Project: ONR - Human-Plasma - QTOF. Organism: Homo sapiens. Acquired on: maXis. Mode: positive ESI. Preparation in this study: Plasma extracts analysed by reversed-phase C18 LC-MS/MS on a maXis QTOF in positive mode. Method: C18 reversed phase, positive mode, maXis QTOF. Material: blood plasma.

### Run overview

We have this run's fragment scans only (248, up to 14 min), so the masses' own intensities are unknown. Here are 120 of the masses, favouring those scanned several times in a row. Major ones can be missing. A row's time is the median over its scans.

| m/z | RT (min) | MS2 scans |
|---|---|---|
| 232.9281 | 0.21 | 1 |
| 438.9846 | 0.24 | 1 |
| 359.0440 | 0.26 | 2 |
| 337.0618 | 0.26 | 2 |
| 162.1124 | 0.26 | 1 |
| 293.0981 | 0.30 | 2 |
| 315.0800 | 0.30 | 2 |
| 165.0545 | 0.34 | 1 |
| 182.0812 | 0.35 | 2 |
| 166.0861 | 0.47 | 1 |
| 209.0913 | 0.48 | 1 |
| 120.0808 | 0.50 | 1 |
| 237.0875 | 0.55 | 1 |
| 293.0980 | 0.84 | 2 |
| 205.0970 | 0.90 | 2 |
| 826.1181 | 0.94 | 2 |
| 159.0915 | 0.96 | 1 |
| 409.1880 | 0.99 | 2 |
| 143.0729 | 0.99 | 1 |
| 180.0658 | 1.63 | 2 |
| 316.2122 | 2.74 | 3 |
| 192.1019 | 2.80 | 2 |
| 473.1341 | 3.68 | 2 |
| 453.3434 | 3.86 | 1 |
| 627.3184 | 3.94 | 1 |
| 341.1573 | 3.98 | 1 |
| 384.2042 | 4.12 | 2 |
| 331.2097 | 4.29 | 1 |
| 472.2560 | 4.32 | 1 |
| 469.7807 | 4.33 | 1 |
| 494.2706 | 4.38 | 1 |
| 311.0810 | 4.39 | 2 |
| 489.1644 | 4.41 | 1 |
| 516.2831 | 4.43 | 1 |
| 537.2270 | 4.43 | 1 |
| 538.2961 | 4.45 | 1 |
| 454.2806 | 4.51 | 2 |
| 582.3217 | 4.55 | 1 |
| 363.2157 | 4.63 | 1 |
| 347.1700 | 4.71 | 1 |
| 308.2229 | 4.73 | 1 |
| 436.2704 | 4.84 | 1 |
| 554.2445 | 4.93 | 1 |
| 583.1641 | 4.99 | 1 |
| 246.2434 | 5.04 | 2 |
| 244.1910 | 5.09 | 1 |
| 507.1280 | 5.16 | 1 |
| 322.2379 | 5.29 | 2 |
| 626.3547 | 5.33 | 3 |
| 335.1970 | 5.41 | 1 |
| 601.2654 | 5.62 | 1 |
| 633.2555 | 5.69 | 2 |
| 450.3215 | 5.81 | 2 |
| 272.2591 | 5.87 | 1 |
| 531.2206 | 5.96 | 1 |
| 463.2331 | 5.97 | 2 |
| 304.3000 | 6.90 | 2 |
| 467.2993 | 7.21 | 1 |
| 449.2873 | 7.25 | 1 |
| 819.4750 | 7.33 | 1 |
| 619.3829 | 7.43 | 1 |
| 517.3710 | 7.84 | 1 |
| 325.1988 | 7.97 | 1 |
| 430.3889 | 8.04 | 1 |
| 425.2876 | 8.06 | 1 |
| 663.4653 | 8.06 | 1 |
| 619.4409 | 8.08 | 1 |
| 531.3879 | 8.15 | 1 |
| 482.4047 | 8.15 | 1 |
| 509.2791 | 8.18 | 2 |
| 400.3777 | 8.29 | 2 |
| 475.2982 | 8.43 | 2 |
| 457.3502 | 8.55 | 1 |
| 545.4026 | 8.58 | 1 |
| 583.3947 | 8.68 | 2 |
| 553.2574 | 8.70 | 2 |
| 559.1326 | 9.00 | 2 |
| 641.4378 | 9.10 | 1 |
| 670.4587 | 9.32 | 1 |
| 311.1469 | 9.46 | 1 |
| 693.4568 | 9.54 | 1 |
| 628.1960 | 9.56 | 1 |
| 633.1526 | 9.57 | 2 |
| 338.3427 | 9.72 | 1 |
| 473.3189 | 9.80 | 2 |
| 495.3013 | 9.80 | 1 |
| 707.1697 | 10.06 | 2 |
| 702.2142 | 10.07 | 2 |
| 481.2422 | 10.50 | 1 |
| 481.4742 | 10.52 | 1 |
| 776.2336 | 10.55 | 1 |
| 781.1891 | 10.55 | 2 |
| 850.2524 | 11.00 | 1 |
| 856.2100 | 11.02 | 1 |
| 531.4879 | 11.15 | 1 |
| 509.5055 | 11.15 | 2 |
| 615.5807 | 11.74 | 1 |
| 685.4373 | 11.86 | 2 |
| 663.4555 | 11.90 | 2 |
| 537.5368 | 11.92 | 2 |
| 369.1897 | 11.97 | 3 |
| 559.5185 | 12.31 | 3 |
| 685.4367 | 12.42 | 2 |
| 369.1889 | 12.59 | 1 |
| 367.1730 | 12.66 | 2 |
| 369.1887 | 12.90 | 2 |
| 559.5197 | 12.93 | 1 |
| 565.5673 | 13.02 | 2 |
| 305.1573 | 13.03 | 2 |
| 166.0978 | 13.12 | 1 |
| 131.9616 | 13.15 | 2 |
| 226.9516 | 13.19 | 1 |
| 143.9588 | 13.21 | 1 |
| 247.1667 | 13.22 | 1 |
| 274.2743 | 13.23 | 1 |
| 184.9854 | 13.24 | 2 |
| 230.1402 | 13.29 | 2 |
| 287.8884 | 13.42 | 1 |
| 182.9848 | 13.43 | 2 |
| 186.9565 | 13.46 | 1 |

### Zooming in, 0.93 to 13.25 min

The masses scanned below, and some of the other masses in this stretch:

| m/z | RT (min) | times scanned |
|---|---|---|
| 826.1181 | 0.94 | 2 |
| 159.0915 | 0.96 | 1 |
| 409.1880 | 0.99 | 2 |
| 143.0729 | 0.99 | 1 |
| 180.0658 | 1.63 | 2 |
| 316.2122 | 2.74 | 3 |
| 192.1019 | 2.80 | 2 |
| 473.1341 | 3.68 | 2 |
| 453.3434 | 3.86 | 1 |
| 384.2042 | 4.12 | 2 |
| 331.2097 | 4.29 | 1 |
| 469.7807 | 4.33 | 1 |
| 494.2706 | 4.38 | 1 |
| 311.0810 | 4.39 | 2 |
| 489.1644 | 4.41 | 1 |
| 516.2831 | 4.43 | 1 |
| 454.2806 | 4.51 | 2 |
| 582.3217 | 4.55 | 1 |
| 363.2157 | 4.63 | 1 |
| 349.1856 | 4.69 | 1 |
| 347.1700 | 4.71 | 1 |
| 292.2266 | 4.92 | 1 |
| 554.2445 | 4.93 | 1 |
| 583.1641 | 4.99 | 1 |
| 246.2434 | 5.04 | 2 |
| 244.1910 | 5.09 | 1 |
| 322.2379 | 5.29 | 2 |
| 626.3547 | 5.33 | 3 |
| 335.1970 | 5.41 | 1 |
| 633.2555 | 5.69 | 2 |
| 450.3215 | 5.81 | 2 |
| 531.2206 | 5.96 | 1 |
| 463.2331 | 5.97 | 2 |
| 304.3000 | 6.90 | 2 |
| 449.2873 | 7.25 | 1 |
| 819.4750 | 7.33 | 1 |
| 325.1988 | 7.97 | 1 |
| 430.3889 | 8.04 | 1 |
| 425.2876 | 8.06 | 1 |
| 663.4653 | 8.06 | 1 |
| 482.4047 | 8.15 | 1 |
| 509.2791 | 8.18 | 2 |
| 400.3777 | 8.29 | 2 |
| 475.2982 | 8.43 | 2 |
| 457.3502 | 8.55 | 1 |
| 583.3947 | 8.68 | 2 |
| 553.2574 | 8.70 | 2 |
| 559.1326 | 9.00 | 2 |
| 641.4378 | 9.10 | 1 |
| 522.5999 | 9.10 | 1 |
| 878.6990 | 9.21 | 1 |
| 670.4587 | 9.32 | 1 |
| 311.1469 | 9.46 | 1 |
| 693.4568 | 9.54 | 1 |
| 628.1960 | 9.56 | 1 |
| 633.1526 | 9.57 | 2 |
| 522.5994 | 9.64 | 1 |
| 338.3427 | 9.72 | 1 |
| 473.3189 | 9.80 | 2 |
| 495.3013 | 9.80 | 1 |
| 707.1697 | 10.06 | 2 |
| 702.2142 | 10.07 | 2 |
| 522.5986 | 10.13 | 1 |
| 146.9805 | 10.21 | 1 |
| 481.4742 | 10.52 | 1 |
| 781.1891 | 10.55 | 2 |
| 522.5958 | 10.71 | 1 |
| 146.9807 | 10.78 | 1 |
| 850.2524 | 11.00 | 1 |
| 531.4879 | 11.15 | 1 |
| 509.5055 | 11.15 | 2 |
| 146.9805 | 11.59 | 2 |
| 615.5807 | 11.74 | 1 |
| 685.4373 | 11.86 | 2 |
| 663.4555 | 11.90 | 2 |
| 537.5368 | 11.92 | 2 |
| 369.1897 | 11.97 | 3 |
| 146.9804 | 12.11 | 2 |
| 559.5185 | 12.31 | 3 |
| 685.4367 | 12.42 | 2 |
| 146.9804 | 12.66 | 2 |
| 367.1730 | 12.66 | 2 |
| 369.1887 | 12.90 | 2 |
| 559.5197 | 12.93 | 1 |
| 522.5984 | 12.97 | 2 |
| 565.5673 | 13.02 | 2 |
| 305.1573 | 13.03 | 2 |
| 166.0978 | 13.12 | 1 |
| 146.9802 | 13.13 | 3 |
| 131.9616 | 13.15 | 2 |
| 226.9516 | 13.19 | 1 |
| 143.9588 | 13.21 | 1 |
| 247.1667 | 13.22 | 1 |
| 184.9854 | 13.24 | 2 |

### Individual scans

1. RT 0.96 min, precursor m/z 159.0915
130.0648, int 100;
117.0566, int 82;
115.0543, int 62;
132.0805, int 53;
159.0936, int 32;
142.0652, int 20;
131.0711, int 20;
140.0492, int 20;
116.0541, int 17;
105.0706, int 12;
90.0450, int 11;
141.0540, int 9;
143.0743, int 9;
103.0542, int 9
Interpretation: Likely formula C10H10N2 ([M+H]+, ion C10H11N2+).
Chance of each structure for C10H10N2 [M+H]+: 1,2,3,4-tetrahydropyrrolo[2,3-b]indole, c1ccc2c3c([nH]c2c1)NCC3: 39% | 3-(aziridin-2-yl)-1H-indole, c1ccc2c(C3CN3)c[nH]c2c1: 10% | 2-(1H-indol-3-yl)ethanimine, N=CCc1c[nH]c2ccccc12: 6% | something else: 45%
Peaks: 103.0542 C8H7+ | 105.0706 C8H9+ | 115.0543 C9H7+ | 117.0566 C8H7N+• | 130.0648 C9H8N+ | 132.0805 C9H10N+ | 142.0652 C10H8N+ | 159.0936 C10H11N2+ (precursor)

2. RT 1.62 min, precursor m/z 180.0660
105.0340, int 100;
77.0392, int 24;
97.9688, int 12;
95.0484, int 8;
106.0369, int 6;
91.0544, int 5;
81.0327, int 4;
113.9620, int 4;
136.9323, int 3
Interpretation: The ion is C9H10NO3+. Likely class: Benzene and substituted derivatives.
Peaks: 77.0392 C6H5+ | 81.0327 C5H5O+ | 91.0544 C7H7+ | 95.0484 C6H7O+ | 105.0340 C7H5O+

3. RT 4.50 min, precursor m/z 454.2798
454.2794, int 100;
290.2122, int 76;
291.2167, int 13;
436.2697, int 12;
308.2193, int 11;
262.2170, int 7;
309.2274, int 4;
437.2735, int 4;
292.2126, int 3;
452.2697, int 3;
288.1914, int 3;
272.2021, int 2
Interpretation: Likely formula C24H39NO7 ([M+H]+, ion C24H40NO7+).
Peaks: 262.2170 C17H28NO+ | 290.2122 C18H28NO2+ | 292.2126 C14H30NO5+ | 309.2274 C15H33O6+ | 436.2697 C24H38NO6+ | 454.2794 C24H40NO7+ (precursor)

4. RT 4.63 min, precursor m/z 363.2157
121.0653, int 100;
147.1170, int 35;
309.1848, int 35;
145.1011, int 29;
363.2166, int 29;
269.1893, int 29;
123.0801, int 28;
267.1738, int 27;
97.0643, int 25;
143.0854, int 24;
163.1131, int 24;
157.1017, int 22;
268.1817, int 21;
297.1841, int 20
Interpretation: C21H30O5, seen as [M+H]+. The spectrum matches Hydrocortisone, CC12CCC(=O)C=C1CCC1C2C(O)CC2(C)C1CCC2(O)C(=O)CO (MSI level 2).
Peaks: 97.0643 C6H9O+ | 121.0653 C8H9O+ | 123.0801 C8H11O+ | 143.0854 C11H11+ | 145.1011 C11H13+ | 147.1170 C11H15+ | 157.1017 C12H13+ | 267.1738 C19H23O+ | 268.1817 C19H24O+• | 269.1893 C19H25O+ | 297.1841 C20H25O2+ | 309.1848 C21H25O2+ | 363.2166 C21H31O5+ (precursor)

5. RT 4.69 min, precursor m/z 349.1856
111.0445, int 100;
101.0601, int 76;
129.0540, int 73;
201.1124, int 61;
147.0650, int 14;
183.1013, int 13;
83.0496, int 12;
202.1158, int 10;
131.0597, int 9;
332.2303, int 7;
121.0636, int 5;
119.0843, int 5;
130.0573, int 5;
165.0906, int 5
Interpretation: Likely formula C16H28O8 ([M+H]+, ion C16H29O8+).
Peaks: 83.0496 C5H7O+ | 101.0601 C5H9O2+ | 111.0445 C6H7O2+ | 129.0540 C6H9O3+ | 147.0650 C6H11O4+ | 165.0906 C10H13O2+ | 183.1013 C10H15O3+ | 201.1124 C10H17O4+

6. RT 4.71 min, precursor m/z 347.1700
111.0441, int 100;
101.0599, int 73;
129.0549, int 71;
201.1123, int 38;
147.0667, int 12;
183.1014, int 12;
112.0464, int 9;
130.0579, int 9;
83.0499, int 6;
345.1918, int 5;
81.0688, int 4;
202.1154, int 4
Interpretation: Likely formula C16H26O8 ([M+H]+, ion C16H27O8+).
Chance of each structure for C16H26O8 [M+H]+: 6-[4-(5-carboxypentanoyloxy)butoxy]-6-oxohexanoic acid, O=C(O)CCCCC(=O)OCCCCOC(=O)CCCCC(=O)O: 46% | 6-[3-(5-carboxypentanoyloxy)butoxy]-6-oxohexanoic acid, CC(CCOC(=O)CCCCC(=O)O)OC(=O)CCCCC(=O)O: 15% | CC(COC(=O)CCCCC(=O)O)COC(=O)CCCCC(=O)O: 5% | something else: 34%
Peaks: 83.0499 C5H7O+ | 101.0599 C5H9O2+ | 111.0441 C6H7O2+ | 129.0549 C6H9O3+ | 183.1014 C10H15O3+ | 201.1123 C10H17O4+

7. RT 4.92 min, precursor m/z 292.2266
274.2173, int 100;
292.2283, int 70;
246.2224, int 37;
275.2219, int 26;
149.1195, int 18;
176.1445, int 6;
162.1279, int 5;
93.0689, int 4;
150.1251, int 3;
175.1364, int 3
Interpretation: Likely formula C18H29NO2 ([M+H]+, ion C18H30NO2+).
Peaks: 149.1195 C10H15N+• | 162.1279 C11H16N+ | 246.2224 C17H28N+ | 274.2173 C18H28NO+ | 292.2283 C18H30NO2+ (precursor)

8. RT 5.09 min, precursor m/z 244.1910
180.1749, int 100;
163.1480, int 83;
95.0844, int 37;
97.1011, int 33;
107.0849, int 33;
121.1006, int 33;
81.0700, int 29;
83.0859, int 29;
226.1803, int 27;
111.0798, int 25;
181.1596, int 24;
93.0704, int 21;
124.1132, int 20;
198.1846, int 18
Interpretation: Likely formula C13H25NO3 ([M+H]+, ion C13H26NO3+). Likely class: Fatty Acyls.
Chance of each structure for C13H25NO3 [M+H]+: 13-amino-13-oxotridecanoic acid, NC(=O)CCCCCCCCCCCC(=O)O (in silico): 14% | something else: 86%
Peaks: 81.0700 C6H9+ | 83.0859 C6H11+ | 93.0704 C7H9+ | 97.1011 C7H13+ | 107.0849 C8H11+ | 111.0798 C7H11O+ | 121.1006 C9H13+ | 163.1480 C12H19+ | 180.1749 C12H22N+ | 181.1596 C12H21O+ | 198.1846 C12H24NO+ | 226.1803 C13H24NO2+

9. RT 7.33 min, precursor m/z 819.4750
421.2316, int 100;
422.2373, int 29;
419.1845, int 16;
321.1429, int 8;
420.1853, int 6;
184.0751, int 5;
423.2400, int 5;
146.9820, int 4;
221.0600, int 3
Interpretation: The ion is C36H78NaO14P2+.
Peaks: 321.1429 C12H27NaO6P+ | 421.2316 C18H39NaO7P+

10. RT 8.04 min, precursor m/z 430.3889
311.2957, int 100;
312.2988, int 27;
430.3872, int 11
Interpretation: Tentatively bis(2-hydroxyethyl)-methyl-(2-octadecanoyloxyethyl)azanium, CCCCCCCCCCCCCCCCCC(=O)OCC[N+](C)(CCO)CCO or a related isomer (C25H52NO4, [M]+).
Peaks: 311.2957 C20H39O2+ | 430.3872 C25H52NO4+ (precursor)

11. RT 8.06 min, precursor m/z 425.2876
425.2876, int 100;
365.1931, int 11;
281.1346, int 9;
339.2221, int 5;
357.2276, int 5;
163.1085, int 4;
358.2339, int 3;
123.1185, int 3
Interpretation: Ion formula probably C22H42NaO6+. A better scan would help confirm this.

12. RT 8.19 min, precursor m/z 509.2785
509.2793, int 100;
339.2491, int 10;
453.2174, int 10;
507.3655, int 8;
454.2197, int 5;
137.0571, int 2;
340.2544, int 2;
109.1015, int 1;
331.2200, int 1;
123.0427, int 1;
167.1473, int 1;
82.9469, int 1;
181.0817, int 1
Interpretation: Ion formula probably C29H43NaO4P+. Another ion of the same compound would help confirm this.

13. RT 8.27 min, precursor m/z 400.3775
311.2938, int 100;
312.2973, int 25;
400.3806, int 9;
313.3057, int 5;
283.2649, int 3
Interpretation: Ion formula probably C24H50NO3+.
Chance of each structure for C24H50NO3 [M]+: 2-hydroxyethyl-dimethyl-(2-octadecanoyloxyethyl)azanium, CCCCCCCCCCCCCCCCCC(=O)OCC[N+](C)(C)CCO: 45% | something else: 55%
Peaks: 311.2938 C20H39O2+ | 400.3806 C24H50NO3+ (precursor)

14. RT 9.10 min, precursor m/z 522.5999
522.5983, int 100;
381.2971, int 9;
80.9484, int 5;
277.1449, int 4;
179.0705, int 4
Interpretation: Ion formula probably C36H76N+. A better scan would help confirm this.

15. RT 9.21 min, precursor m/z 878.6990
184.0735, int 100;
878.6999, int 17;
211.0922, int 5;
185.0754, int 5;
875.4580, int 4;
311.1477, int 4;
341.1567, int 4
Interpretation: Level 3: PC O-44:5 | C52H96NO7P | [M+H]+.
Peaks: 184.0735 C5H15NO4P+ | 878.6999 C52H97NO7P+ (precursor)

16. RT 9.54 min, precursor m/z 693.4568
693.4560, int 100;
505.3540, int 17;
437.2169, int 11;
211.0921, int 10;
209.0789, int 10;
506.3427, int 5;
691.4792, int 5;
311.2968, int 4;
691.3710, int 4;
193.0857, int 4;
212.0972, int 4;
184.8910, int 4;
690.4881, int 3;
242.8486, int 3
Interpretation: Ion formula probably C37H66NaO10+.
Peaks: 193.0857 C11H13O3+ | 209.0789 C9H14NaO4+ | 437.2169 C21H34NaO8+ | 505.3540 C30H49O6+ | 693.4560 C37H66NaO10+ (precursor)

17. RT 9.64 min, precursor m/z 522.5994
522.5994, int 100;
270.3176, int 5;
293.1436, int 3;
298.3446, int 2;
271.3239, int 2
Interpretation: Ion formula probably C36H76N+. A better scan would help confirm this.

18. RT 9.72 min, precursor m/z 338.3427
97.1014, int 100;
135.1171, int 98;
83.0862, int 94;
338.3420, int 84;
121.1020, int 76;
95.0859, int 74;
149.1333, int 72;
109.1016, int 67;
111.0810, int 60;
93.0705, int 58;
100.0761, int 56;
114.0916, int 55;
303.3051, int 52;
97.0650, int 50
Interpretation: Likely formula C22H43NO ([M+H]+, ion C22H44NO+).
Peaks: 83.0862 C6H11+ | 93.0705 C7H9+ | 95.0859 C7H11+ | 97.0650 C6H9O+ | 97.1014 C7H13+ | 100.0761 C5H10NO+ | 109.1016 C8H13+ | 111.0810 C7H11O+ | 114.0916 C6H12NO+ | 121.1020 C9H13+ | 135.1171 C10H15+ | 149.1333 C11H17+ | 303.3051 C22H39+ | 338.3420 C22H44NO+ (precursor)

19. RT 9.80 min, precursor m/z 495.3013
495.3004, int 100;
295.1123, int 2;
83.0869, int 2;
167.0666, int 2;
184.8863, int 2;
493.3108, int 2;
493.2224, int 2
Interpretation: Ion formula probably C33H39N2O2+. A better scan would help confirm this.

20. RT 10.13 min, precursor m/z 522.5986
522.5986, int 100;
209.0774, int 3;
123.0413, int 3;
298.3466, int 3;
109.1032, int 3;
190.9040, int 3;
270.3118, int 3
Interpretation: Ion formula probably C36H76N+. A better scan would help confirm this.

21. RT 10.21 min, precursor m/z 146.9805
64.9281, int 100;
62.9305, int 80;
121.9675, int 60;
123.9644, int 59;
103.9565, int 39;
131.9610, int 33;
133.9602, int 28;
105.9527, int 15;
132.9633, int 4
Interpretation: Reads as inorganic or metal-containing ion.

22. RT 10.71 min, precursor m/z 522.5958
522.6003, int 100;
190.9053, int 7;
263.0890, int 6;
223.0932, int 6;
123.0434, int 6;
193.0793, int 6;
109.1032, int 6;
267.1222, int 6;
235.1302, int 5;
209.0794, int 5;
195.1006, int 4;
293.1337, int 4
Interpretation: Ion formula probably C36H76N+. A better scan would help confirm this.

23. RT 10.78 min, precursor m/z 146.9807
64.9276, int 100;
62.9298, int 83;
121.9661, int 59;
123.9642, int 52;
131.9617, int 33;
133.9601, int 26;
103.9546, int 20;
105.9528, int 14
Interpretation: Reads as inorganic or metal-containing ion.

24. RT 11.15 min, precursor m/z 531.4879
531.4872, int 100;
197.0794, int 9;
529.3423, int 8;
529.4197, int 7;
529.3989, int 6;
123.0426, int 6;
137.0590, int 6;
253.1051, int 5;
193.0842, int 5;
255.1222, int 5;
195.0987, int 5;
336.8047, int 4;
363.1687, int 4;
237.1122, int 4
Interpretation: The ion is C32H64N2NaO2+. Another ion of the same compound would help confirm this.

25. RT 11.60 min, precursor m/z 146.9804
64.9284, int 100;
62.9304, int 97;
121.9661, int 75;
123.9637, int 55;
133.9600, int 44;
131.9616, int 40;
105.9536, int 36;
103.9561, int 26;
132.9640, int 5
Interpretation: Reads as inorganic or metal-containing ion.

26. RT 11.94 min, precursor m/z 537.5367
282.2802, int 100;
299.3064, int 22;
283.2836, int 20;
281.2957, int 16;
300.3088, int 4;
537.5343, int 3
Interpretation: Tentatively N-[2-(hexadecanoylamino)ethyl]hexadecanamide, CCCCCCCCCCCCCCCC(=O)NCCNC(=O)CCCCCCCCCCCCCCC or a related isomer (C34H68N2O2, [M+H]+).
Peaks: 281.2957 C18H37N2+ | 282.2802 C18H36NO+ | 299.3064 C18H39N2O+ | 537.5343 C34H69N2O2+ (precursor)

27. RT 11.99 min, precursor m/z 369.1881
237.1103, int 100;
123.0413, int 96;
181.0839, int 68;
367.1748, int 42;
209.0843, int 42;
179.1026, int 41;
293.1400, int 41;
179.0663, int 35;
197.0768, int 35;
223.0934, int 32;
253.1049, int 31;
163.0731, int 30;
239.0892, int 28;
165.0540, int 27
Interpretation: Likely formula C17H30O7 ([M+Na]+, ion C17H30NaO7+). A better scan would help confirm this.
Peaks: 123.0413 C5H8NaO2+ | 163.0731 C8H12NaO2+ | 165.0540 C9H9O3+ | 181.0839 C8H14NaO3+ | 223.0934 C10H16NaO4+ | 237.1103 C11H18NaO4+ | 239.0892 C10H16NaO5+ | 253.1049 C11H18NaO5+

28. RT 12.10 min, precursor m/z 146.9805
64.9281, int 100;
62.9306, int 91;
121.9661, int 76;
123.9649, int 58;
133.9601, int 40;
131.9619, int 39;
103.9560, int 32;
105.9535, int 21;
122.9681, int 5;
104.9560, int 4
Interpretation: Reads as inorganic or metal-containing ion.

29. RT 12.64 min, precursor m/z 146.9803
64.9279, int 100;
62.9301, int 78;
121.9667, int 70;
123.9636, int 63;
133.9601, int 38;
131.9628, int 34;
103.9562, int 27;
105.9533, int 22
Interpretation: Reads as inorganic or metal-containing ion.

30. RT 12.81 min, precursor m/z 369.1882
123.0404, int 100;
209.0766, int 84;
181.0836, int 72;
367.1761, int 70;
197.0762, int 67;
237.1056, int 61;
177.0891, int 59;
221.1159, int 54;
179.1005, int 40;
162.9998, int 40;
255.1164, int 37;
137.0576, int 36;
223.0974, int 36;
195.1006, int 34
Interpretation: Ion formula probably C17H30NaO7+. A better scan would help confirm this.

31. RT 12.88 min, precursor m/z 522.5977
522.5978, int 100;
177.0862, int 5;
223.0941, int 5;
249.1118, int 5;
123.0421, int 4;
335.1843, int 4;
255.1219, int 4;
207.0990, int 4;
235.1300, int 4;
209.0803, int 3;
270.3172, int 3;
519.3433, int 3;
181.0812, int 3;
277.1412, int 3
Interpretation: Ion formula probably C36H76N+. A better scan would help confirm this.

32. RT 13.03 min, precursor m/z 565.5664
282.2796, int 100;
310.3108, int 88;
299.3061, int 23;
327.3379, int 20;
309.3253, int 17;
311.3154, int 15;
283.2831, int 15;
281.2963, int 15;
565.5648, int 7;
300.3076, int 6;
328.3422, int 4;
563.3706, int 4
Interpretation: Tentatively N-[2-(hexadecanoylamino)ethyl]octadecanamide, CCCCCCCCCCCCCCCCCC(=O)NCCNC(=O)CCCCCCCCCCCCCCC or a related isomer (C36H72N2O2, [M+H]+).
Peaks: 281.2963 C18H37N2+ | 282.2796 C18H36NO+ | 299.3061 C18H39N2O+ | 309.3253 C20H41N2+ | 310.3108 C20H40NO+ | 327.3379 C20H43N2O+ | 565.5648 C36H73N2O2+ (precursor)

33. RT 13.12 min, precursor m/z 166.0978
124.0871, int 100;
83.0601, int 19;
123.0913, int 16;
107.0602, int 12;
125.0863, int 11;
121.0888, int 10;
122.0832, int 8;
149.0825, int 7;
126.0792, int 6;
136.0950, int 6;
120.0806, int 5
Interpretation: Likely formula C8H11N3O ([M+H]+, ion C8H12N3O+).
Peaks: 83.0601 C4H7N2+ | 107.0602 C6H7N2+ | 123.0913 C7H11N2+ | 124.0871 C6H10N3+

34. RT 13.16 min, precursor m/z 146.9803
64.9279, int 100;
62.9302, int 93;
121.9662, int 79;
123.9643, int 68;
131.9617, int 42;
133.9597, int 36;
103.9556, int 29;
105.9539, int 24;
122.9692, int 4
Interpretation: Reads as inorganic or metal-containing ion.

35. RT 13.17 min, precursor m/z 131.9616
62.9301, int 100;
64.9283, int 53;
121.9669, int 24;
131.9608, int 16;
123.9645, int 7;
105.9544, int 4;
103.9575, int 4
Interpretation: Reads as inorganic or metal-containing ion.

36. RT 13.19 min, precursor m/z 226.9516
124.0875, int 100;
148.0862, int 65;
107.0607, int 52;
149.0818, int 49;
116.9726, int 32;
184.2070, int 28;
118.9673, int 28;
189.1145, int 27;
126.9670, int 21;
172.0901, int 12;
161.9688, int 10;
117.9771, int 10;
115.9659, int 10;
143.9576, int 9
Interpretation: Reads as salt cluster ion. A better scan would help confirm this.

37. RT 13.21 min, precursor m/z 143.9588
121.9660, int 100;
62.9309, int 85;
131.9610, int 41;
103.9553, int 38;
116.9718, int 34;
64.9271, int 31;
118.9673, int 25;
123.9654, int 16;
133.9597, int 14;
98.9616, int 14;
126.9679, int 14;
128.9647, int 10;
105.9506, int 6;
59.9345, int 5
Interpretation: Reads as inorganic or metal-containing ion.

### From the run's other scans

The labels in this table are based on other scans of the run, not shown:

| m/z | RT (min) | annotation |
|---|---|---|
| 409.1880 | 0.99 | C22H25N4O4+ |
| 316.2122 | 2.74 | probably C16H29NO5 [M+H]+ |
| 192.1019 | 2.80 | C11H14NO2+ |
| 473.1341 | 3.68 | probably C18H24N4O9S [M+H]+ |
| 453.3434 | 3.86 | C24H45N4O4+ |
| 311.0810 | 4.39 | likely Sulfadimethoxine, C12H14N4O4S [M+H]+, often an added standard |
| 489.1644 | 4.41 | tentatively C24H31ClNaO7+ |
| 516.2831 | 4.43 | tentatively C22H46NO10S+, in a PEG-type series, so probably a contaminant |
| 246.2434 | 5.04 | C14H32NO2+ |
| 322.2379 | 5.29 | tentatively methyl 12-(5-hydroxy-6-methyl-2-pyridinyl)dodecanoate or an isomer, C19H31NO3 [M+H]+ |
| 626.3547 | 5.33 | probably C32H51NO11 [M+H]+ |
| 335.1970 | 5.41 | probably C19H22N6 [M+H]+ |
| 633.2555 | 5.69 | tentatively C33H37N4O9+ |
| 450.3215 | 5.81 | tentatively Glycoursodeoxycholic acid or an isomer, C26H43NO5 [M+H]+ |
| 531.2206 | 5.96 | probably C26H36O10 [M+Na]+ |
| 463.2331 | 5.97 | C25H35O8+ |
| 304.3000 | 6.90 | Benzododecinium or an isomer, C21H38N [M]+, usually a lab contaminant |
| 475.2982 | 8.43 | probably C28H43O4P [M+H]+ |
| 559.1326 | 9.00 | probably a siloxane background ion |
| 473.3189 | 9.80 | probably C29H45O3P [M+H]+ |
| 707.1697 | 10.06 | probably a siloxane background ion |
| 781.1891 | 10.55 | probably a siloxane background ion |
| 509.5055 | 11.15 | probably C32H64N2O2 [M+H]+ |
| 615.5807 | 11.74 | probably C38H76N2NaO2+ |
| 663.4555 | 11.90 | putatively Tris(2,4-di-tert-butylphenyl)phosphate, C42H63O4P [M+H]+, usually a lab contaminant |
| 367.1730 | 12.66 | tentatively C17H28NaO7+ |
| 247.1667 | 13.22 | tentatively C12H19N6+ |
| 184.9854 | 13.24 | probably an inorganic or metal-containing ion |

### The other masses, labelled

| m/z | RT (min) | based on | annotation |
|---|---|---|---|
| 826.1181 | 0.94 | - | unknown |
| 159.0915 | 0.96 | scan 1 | probably C10H10N2 [M+H]+ |
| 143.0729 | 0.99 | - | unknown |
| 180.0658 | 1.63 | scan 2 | C9H10NO3+ |
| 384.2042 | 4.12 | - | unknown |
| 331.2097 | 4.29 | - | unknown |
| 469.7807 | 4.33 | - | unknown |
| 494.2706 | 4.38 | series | probably an ethoxylated polymer, one of a series with steps of C2H4O |
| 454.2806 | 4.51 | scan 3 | probably C24H39NO7 [M+H]+ |
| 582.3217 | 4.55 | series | probably an ethoxylated polymer, one of a series with steps of C2H4O |
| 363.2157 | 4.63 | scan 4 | putatively Hydrocortisone, C21H30O5 [M+H]+ |
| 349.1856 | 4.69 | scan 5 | probably C16H28O8 [M+H]+ |
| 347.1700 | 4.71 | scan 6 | probably C16H26O8 [M+H]+ |
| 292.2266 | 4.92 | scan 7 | probably C18H29NO2 [M+H]+ |
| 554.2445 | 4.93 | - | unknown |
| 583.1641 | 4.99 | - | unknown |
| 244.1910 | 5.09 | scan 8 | probably C13H25NO3 [M+H]+ |
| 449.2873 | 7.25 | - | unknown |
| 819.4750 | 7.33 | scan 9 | C36H78NaO14P2+ |
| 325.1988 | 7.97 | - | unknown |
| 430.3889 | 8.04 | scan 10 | tentatively bis(2-hydroxyethyl)-methyl-(2-octadecanoyloxyethyl)azanium or an isomer, C25H52NO4 [M]+, usually a lab contaminant |
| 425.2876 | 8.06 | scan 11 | tentatively C22H42NaO6+ |
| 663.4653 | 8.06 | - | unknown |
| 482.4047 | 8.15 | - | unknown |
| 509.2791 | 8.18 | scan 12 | tentatively C29H43NaO4P+ |
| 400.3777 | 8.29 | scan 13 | tentatively C24H50NO3+ |
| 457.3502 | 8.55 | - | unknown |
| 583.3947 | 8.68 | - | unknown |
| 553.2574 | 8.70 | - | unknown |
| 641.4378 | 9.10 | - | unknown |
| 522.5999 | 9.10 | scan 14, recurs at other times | tentatively C36H76N+ (perhaps background, or a peak's tail) |
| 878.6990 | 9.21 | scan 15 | PC O-44:5, C52H96NO7P [M+H]+ |
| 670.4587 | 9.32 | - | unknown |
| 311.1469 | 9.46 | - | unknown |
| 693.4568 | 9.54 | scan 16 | tentatively C37H66NaO10+ |
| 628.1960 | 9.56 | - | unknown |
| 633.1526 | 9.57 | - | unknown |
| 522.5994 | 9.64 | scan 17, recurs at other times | tentatively C36H76N+ (perhaps background, or a peak's tail) |
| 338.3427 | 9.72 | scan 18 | probably C22H43NO [M+H]+ |
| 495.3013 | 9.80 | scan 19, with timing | tentatively C33H39N2O2+, though it may just be [M+Na]+ of the molecule that gives 473.3189 (C29H45O3P) |
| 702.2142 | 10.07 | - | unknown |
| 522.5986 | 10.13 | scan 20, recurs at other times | tentatively C36H76N+ (perhaps background, or a peak's tail) |
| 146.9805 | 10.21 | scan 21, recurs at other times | probably an inorganic or metal-containing ion (perhaps background, or a peak's tail) |
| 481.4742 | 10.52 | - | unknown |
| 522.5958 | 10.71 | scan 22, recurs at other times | tentatively C36H76N+ (perhaps background, or a peak's tail) |
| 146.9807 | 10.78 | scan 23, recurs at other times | probably an inorganic or metal-containing ion (perhaps background, or a peak's tail) |
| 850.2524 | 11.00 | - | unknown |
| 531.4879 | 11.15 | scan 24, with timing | probably [M+Na]+ of the molecule that gives 509.5055 (C32H64N2O2) |
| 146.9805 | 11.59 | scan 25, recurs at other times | probably an inorganic or metal-containing ion (perhaps background, or a peak's tail) |
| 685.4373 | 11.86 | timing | probably [M+Na]+ of the molecule that gives 663.4555 (putatively Tris(2,4-di-tert-butylphenyl)phosphate), usually a lab contaminant |
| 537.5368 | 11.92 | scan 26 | tentatively N-[2-(hexadecanoylamino)ethyl]hexadecanamide or an isomer, C34H68N2O2 [M+H]+, usually a lab contaminant |
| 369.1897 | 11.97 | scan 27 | probably C17H30O7 [M+Na]+ |
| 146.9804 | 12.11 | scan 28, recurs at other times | probably an inorganic or metal-containing ion (perhaps background, or a peak's tail) |
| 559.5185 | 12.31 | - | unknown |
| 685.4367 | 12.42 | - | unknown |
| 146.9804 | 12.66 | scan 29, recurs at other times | probably an inorganic or metal-containing ion (perhaps background, or a peak's tail) |
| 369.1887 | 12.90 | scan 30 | tentatively C17H30NaO7+ |
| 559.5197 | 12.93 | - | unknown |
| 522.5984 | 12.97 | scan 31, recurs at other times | tentatively C36H76N+ (perhaps background, or a peak's tail) |
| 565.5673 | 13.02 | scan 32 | tentatively N-[2-(hexadecanoylamino)ethyl]octadecanamide or an isomer, C36H72N2O2 [M+H]+, usually a lab contaminant |
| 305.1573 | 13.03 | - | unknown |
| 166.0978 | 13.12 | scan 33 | probably C8H11N3O [M+H]+ |
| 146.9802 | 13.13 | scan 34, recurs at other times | probably an inorganic or metal-containing ion (perhaps background, or a peak's tail) |
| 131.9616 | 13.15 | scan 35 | probably an inorganic or metal-containing ion |
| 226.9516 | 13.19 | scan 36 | probably a salt cluster ion |
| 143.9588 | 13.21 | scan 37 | probably an inorganic or metal-containing ion |

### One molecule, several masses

- At 11.15 min, 2 masses probably come from one molecule, C32H64N2O2: 509.5055 [M+H]+ and 531.4879 [M+Na]+.
- At 11.90 min, 2 masses probably come from one molecule, putatively Tris(2,4-di-tert-butylphenyl)phosphate (C42H63O4P), usually a lab contaminant: 663.4555 [M+H]+ and 685.4373 [M+Na]+.